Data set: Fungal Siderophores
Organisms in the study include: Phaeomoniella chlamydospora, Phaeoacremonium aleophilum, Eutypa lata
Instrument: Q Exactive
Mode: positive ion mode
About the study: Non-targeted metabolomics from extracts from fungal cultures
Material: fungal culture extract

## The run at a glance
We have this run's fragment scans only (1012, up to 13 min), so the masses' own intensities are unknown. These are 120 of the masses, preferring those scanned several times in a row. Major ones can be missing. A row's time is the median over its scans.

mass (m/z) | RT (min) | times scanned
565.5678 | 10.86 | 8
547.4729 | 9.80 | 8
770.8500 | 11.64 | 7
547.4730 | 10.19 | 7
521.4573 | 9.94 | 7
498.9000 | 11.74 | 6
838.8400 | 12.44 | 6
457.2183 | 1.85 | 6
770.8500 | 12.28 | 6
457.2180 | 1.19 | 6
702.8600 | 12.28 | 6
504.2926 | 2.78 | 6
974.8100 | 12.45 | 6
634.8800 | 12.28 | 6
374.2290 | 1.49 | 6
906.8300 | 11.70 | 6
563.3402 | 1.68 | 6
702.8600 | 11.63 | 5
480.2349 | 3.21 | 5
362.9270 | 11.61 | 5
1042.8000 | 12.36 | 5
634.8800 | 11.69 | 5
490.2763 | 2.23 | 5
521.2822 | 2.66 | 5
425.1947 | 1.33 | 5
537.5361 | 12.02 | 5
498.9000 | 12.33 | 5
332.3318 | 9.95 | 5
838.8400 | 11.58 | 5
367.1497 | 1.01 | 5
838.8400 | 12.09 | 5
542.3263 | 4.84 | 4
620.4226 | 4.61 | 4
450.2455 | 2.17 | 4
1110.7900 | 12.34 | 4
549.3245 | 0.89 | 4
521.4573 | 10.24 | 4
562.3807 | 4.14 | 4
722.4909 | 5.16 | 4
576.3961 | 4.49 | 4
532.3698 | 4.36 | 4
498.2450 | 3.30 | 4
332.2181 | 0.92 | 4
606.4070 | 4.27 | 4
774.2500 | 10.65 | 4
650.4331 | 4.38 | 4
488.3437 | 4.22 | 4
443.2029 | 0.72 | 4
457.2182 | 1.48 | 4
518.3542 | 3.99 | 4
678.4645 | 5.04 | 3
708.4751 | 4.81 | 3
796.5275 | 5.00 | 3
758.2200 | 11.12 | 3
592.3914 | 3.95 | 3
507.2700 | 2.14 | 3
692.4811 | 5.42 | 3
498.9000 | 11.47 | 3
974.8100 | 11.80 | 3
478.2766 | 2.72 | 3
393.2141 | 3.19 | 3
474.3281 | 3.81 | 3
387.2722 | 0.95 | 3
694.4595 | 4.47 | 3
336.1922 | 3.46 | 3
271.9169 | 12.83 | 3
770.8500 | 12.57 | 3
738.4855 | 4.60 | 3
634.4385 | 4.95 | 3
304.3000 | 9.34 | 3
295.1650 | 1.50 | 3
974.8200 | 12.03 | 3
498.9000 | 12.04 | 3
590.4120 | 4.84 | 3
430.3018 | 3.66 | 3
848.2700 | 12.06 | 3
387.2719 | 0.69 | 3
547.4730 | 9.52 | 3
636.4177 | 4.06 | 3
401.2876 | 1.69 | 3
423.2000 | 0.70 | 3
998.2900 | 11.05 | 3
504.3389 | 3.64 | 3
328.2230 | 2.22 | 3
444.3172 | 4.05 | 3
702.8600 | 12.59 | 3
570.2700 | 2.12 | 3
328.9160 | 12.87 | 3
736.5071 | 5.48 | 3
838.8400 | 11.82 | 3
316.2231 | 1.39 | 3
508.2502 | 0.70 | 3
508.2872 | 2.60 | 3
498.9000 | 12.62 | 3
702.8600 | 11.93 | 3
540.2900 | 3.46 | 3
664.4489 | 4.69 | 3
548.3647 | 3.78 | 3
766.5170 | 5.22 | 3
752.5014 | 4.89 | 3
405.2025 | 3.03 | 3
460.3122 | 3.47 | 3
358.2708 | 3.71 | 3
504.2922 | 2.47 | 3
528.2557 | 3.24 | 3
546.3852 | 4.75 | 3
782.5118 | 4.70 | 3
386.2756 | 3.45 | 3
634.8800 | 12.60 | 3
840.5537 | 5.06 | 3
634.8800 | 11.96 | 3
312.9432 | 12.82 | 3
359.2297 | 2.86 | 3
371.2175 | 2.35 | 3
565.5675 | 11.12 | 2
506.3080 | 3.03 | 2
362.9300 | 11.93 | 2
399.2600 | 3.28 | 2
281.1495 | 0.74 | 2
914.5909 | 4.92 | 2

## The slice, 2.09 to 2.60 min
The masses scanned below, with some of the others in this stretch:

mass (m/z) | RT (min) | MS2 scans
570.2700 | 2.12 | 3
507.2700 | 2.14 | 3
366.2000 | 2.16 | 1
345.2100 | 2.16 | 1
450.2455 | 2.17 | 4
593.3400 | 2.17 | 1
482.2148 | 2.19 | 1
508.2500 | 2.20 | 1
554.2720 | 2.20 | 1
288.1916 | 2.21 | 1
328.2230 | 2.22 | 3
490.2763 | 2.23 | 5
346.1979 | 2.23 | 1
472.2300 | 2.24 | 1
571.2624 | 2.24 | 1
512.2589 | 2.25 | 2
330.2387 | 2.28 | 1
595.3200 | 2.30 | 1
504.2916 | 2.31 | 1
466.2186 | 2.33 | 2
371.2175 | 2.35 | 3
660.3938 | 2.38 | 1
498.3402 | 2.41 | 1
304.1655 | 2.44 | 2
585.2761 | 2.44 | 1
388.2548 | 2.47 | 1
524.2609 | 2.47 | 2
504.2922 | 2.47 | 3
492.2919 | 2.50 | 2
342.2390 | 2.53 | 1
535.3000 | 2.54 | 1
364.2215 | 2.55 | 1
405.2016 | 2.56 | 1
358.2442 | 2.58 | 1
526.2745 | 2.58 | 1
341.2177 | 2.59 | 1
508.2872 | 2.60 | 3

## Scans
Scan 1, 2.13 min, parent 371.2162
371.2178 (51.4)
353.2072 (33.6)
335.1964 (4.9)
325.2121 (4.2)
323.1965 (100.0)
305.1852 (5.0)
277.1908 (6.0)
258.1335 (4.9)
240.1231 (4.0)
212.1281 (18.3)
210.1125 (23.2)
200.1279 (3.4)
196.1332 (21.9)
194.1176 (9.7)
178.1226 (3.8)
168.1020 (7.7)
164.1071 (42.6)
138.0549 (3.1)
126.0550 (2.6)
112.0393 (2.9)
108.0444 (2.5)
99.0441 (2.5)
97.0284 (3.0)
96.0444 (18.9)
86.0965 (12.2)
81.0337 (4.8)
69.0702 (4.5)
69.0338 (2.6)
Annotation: Best ion formula, uncertain: C18H31N2O6+.

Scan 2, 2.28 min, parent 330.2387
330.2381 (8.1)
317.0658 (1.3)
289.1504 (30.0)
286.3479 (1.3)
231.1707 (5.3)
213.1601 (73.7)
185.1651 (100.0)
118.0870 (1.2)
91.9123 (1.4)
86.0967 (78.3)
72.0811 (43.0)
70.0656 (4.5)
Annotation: [M+H]+ of C16H31N3O4; a weak lead is Ile-Val-Val, CCC(C)C(N)C(=O)NC(C(=O)NC(C(=O)O)C(C)C)C(C)C or something close to it. Likely class: Polypeptides.
Structure candidates for C16H31N3O4 [M+H]+, most likely first:
- Ile-Val-Val, CCC(C)C(N)C(=O)NC(C(=O)NC(C(=O)O)C(C)C)C(C)C 0.22
- Leu-Val-Val, CC(C)CC(N)C(=O)NC(C(=O)NC(C(=O)O)C(C)C)C(C)C 0.19
- Val-Leu-Val, CC(C)CC(NC(=O)C(N)C(C)C)C(=O)NC(C(=O)O)C(C)C 0.03
- other 0.56

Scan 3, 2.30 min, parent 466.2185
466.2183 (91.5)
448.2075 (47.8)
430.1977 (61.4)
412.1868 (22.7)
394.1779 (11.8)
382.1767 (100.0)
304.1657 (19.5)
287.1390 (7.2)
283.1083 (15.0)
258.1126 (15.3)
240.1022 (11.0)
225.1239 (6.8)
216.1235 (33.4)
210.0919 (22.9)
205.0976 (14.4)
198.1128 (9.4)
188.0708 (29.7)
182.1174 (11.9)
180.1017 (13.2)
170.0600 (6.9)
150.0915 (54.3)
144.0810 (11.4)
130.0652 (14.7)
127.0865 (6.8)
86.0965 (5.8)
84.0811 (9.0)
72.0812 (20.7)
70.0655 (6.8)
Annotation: Likely formula C22H31N3O8 ([M+H]+, ion C22H32N3O8+). Likely class: Carboxylic acids and derivatives.
Structure candidates for C22H31N3O8 [M+H]+, most likely first:
- CC(C)C(NCC(=O)C(O)C(O)C(O)CO)C(=O)NC(Cc1c[nH]c2ccccc12)C(=O)O (in silico) 0.08
- CC(C)C(NCC1(O)OC(CO)C(O)C1O)C(=O)NC(Cc1c[nH]c2ccccc12)C(=O)O (in silico) 0.05
- other 0.87

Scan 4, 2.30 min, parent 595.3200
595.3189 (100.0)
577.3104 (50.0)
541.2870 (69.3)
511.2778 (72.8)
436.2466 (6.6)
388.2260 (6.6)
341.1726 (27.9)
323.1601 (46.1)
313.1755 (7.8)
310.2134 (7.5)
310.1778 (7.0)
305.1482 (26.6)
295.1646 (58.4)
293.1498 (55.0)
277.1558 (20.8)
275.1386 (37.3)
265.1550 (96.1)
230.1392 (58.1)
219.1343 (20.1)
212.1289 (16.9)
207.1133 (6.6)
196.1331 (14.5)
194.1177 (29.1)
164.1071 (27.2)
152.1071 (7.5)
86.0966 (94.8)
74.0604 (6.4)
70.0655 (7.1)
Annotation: Losses from the precursor: H2O to 577.3104, 3 H2O to 541.2870. Fragments with one fitting formula: 164.1071 C10H14NO+, 152.1071 C9H14NO+, 86.0966 C5H12N+, 74.0604 C3H8NO+, 70.0655 C4H8N+. Ranked ion formulas (unconfirmed): C25H47N4O12+, score 0.18.

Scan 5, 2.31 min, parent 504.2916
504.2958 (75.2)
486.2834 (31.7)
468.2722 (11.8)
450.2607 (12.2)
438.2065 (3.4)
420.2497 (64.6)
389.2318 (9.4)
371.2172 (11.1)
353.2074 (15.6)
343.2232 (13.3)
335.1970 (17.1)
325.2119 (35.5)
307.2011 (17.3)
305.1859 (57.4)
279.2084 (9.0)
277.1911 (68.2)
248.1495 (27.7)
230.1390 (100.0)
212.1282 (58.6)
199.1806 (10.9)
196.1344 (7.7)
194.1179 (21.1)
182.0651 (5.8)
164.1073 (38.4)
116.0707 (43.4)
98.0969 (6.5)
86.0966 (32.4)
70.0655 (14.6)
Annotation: Losses from the precursor: 3 H2O to 450.2607. Fragments with one fitting formula: 164.1073 C10H14NO+, 116.0707 C5H10NO2+, 98.0969 C6H12N+, 86.0966 C5H12N+, 70.0655 C4H8N+. Ranked ion formulas (unconfirmed): C23H42N3O9+, score 0.50. If right, neutral C23H41N3O9, [M+H]+.

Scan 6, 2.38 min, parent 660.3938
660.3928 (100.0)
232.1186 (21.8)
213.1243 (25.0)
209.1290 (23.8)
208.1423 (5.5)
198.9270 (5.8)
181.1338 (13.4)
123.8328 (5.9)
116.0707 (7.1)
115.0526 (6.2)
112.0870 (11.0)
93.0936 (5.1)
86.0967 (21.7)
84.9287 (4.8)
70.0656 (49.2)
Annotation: Fragments with one fitting formula: 116.0707 C5H10NO2+, 112.0870 C5H10N3+, 86.0967 C5H12N+, 70.0656 C4H8N+.

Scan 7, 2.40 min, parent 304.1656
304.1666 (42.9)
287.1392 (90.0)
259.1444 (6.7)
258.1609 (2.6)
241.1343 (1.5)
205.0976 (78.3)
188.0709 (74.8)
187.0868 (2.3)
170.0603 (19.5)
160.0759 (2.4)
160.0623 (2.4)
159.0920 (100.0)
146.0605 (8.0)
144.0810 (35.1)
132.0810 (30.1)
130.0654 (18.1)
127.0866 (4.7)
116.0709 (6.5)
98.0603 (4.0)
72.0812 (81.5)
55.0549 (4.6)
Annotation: Composition C16H22N3O3+; not identified further. Likely class: Carboxylic acids and derivatives.

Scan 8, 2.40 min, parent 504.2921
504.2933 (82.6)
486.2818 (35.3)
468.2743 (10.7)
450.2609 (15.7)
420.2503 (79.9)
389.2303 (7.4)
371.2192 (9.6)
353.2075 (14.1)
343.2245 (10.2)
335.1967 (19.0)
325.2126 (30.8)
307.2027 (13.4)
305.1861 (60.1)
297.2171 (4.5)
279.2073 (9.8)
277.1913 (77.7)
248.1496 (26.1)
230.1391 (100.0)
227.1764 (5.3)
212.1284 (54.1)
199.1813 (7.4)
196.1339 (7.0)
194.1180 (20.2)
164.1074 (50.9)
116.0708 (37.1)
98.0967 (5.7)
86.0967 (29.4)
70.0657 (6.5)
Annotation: Losses from the precursor: H2O to 486.2818, 3 H2O to 450.2609. Best ion formula, uncertain: C23H42N3O9+.

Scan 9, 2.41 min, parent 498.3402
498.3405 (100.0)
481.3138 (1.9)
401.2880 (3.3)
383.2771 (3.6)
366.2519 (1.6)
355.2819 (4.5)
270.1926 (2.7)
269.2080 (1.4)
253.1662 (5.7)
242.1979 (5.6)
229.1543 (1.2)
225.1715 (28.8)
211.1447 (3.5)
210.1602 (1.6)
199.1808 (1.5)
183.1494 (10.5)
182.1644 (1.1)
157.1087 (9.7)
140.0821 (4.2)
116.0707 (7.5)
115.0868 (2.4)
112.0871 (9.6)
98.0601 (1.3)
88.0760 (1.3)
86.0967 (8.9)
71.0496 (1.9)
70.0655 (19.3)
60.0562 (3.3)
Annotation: Likely formula C23H43N7O5 ([M+H]+, ion C23H44N7O5+). Likely class: Polypeptides.

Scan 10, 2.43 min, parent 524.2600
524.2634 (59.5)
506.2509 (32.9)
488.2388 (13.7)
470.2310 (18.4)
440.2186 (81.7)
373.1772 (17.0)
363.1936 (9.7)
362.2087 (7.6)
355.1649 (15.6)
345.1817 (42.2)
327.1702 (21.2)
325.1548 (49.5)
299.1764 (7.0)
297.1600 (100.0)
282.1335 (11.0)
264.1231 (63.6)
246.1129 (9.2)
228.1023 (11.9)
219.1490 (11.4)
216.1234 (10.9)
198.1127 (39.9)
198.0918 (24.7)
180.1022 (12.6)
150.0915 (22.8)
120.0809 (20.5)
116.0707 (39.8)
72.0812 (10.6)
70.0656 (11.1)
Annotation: Losses from the precursor: H2O to 506.2509, 2 H2O to 488.2388. Likely formula C25H37N3O9 ([M+H]+, ion C25H38N3O9+).
Structure candidates for C25H37N3O9 [M+H]+, most likely first:
- CC(C)C(NC(=O)C(Cc1ccccc1)NCC(=O)C(O)C(O)C(O)CO)C(=O)N1CCCC1C(=O)O (in silico) 0.15
- other 0.85

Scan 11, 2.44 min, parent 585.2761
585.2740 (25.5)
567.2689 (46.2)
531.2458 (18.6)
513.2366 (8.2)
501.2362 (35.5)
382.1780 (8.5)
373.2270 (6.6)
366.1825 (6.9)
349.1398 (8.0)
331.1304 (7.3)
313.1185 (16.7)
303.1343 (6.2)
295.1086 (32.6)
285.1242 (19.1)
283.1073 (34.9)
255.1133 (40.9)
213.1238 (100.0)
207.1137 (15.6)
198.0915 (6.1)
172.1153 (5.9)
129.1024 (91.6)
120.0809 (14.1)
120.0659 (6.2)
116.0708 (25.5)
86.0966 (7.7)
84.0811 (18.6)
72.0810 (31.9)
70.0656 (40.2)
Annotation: Losses from the precursor: 3 H2O to 531.2458. Fragments with one fitting formula: 129.1024 C6H13N2O+, 116.0708 C5H10NO2+, 84.0811 C5H10N+, 72.0810 C4H10N+, 70.0656 C4H8N+. Ranked ion formulas (unconfirmed): C26H41N4O11+, score 0.51. If right, neutral C26H40N4O11, [M+H]+.

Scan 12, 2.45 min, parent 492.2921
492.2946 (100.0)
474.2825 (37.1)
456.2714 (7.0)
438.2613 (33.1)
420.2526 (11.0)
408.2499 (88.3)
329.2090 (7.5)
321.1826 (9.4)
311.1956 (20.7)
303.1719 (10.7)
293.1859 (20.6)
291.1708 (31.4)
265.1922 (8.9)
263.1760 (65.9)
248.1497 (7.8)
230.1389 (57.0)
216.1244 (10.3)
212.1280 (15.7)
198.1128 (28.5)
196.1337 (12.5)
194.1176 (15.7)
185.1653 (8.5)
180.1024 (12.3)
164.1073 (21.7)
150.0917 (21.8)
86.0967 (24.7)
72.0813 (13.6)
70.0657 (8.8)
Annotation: Losses from the precursor: H2O to 474.2825, 3 H2O to 438.2613. Likely formula C22H41N3O9 ([M+H]+, ion C22H42N3O9+).
Structure candidates for C22H41N3O9 [M+H]+, most likely first:
- CC(C)CC(NC(=O)C(NCC(=O)C(O)C(O)C(O)CO)C(C)C)C(=O)NC(C(=O)O)C(C)C (in silico) 0.12
- other 0.88

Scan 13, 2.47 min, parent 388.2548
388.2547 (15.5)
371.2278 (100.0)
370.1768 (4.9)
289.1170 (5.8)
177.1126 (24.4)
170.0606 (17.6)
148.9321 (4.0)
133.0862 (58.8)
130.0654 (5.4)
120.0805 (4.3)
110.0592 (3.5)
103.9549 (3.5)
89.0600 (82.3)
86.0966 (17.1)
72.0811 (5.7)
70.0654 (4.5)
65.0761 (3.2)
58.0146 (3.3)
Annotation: Losses from the precursor: NH3 to 371.2278. Likely Octaethylene glycol, OCCOCCOCCOCCOCCOCCOCCOCCO (C16H34O9, [M+NH4]+). Likely class: Organooxygen compounds.
Structure candidates for C16H34O9 [M+NH4]+, most likely first:
- Octaethylene glycol, OCCOCCOCCOCCOCCOCCOCCOCCO 0.89
- other 0.11

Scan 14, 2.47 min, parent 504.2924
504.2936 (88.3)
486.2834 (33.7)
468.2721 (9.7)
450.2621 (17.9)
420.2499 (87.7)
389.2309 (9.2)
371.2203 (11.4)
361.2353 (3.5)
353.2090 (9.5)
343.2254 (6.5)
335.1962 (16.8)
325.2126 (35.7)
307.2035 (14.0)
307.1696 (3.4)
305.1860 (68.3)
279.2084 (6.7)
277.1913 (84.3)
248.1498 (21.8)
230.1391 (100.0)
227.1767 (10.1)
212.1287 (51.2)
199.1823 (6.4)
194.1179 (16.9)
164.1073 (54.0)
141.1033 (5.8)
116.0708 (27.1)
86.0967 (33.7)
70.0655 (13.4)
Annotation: Best ion formula, uncertain: C23H42N3O9+.

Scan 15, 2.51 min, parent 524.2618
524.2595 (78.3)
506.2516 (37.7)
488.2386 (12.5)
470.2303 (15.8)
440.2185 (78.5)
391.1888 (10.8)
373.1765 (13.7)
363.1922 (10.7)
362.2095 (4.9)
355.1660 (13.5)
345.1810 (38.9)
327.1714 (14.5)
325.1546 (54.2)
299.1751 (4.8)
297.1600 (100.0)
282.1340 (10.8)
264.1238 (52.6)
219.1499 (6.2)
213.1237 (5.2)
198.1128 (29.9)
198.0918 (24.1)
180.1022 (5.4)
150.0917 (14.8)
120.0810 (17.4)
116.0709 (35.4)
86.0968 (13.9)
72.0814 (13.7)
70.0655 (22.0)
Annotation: Losses from the precursor: H2O to 506.2516, 3 H2O to 470.2303. Likely formula C25H37N3O9 ([M+H]+, ion C25H38N3O9+).
Structure candidates for C25H37N3O9 [M+H]+, most likely first:
- CC(C)C(NC(=O)C(Cc1ccccc1)NCC(=O)C(O)C(O)C(O)CO)C(=O)N1CCCC1C(=O)O (in silico) 0.15
- other 0.85

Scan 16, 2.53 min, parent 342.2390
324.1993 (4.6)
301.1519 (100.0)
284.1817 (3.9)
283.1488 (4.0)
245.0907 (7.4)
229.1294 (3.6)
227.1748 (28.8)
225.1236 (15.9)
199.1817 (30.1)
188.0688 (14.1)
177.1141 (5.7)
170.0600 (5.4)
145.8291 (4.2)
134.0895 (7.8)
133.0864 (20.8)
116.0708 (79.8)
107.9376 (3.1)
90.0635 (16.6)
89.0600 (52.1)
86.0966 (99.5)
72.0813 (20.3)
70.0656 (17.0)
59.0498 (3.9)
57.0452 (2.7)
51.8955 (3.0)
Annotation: Likely formula C17H31N3O4 ([M+H]+, ion C17H32N3O4+).
Structure candidates for C17H31N3O4 [M+H]+, most likely first:
- Ile-Ile-Pro, CCC(C)C(N)C(=O)NC(C(=O)N1CCCC1C(=O)O)C(C)CC 0.06
- Ile-Leu-Pro, CCC(C)C(N)C(=O)NC(CC(C)C)C(=O)N1CCCC1C(=O)O 0.03
- Leu-Ile-Pro, CCC(C)C(NC(=O)C(N)CC(C)C)C(=O)N1CCCC1C(=O)O 0.03
- other 0.88

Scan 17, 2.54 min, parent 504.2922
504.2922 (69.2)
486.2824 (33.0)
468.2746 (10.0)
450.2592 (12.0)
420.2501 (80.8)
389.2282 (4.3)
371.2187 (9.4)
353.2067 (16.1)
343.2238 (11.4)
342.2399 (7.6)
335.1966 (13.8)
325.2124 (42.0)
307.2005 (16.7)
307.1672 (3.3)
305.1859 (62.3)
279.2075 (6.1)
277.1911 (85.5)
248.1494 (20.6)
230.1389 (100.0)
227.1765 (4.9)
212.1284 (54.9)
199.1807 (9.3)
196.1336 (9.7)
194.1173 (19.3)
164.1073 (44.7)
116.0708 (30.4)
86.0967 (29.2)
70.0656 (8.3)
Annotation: Losses from the precursor: H2O to 486.2824, 3 H2O to 450.2592. Best ion formula, uncertain: C23H42N3O9+.

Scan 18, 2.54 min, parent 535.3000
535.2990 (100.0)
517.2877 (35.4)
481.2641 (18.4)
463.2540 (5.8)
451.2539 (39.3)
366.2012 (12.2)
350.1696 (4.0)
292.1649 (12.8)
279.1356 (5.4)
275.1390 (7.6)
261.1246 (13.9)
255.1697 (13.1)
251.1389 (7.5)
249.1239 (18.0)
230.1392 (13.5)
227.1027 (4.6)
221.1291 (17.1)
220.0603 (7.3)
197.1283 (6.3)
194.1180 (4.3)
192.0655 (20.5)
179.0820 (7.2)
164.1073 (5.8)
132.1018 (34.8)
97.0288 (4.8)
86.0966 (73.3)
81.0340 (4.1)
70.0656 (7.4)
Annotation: Fragments with one fitting formula: 164.1073 C10H14NO+, 132.1018 C6H14NO2+, 97.0288 C5H5O2+, 86.0966 C5H12N+, 70.0656 C4H8N+. Ranked ion formulas (unconfirmed): C26H44N2NaO8+, score 0.08.

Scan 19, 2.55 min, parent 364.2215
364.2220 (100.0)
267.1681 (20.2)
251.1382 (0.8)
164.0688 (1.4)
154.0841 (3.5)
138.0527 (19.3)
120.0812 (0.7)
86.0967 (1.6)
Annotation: Elutes with scan 16, and together they fit one molecule, C17H31N3O4, as [M+H]+ there and [M+Na]+ here. So this ion is probably C17H31N3NaO4+.

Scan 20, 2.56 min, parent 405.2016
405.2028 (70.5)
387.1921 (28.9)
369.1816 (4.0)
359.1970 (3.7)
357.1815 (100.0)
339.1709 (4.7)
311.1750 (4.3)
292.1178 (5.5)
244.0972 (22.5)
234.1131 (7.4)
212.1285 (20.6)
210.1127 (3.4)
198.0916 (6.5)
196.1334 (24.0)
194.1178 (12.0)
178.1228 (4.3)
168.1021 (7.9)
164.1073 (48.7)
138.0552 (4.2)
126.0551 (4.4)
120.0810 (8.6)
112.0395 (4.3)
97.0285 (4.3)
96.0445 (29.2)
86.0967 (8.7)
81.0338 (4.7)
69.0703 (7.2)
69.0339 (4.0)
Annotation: Composition C21H29N2O6+; not identified further.

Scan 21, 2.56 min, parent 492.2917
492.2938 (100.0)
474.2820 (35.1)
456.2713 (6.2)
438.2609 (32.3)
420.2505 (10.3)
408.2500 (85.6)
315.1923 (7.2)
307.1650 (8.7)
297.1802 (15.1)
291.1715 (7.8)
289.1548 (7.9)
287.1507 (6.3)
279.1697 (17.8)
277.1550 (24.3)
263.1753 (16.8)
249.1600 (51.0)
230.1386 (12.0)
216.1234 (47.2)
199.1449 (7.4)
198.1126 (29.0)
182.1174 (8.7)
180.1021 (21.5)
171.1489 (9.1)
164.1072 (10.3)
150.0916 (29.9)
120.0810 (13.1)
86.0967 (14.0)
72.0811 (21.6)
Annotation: Losses from the precursor: H2O to 474.2820, 3 H2O to 438.2609. Best ion formula, uncertain: C22H42N3O9+.

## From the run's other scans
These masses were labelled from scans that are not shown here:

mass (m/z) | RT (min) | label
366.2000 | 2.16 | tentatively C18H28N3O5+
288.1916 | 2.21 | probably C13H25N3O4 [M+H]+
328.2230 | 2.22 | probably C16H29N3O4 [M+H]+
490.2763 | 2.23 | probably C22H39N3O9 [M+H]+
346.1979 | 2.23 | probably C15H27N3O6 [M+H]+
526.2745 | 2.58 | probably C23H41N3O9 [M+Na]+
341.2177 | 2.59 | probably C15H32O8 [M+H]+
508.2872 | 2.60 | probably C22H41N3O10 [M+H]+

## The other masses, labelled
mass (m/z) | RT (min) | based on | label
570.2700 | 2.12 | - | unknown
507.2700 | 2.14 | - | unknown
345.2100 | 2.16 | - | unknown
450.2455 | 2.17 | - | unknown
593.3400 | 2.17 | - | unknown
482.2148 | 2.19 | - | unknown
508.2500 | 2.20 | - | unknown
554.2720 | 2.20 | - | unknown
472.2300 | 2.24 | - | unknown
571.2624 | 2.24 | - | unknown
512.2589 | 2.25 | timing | probably [M+Na]+ of the molecule that gives 490.2763 (C22H39N3O9)
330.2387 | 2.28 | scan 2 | tentatively Ile-Val-Val or an isomer, C16H31N3O4 [M+H]+
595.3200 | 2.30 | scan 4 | unknown
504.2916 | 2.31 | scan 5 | unknown
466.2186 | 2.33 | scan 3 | probably C22H31N3O8 [M+H]+
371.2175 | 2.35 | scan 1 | tentatively C18H31N2O6+
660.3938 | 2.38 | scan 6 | unknown
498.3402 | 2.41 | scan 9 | probably C23H43N7O5 [M+H]+
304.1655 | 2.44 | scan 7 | C16H22N3O3+
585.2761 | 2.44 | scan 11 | unknown
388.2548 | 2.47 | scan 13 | likely Octaethylene glycol, C16H34O9 [M+NH4]+, usually a lab contaminant
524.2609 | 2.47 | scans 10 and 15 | probably C25H37N3O9 [M+H]+
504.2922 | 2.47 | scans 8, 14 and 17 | tentatively C23H42N3O9+
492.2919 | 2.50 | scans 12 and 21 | probably C22H41N3O9 [M+H]+
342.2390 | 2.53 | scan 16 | probably C17H31N3O4 [M+H]+
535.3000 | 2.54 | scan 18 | unknown
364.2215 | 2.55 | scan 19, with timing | probably [M+Na]+ of the molecule that gives 342.2390 (C17H31N3O4)
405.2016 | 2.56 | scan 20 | C21H29N2O6+
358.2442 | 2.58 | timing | probably [M+NH4]+ of the molecule that gives 341.2177 (C15H32O8)

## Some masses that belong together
- At 2.23 min, 2 masses probably come from one molecule, C22H39N3O9: 490.2763 [M+H]+ and 512.2589 [M+Na]+.
- At 2.53 min, 2 masses probably come from one molecule, C17H31N3O4: 342.2390 [M+H]+ and 364.2215 [M+Na]+.
- At 2.59 min, 2 masses probably come from one molecule, C15H32O8: 341.2177 [M+H]+ and 358.2442 [M+NH4]+.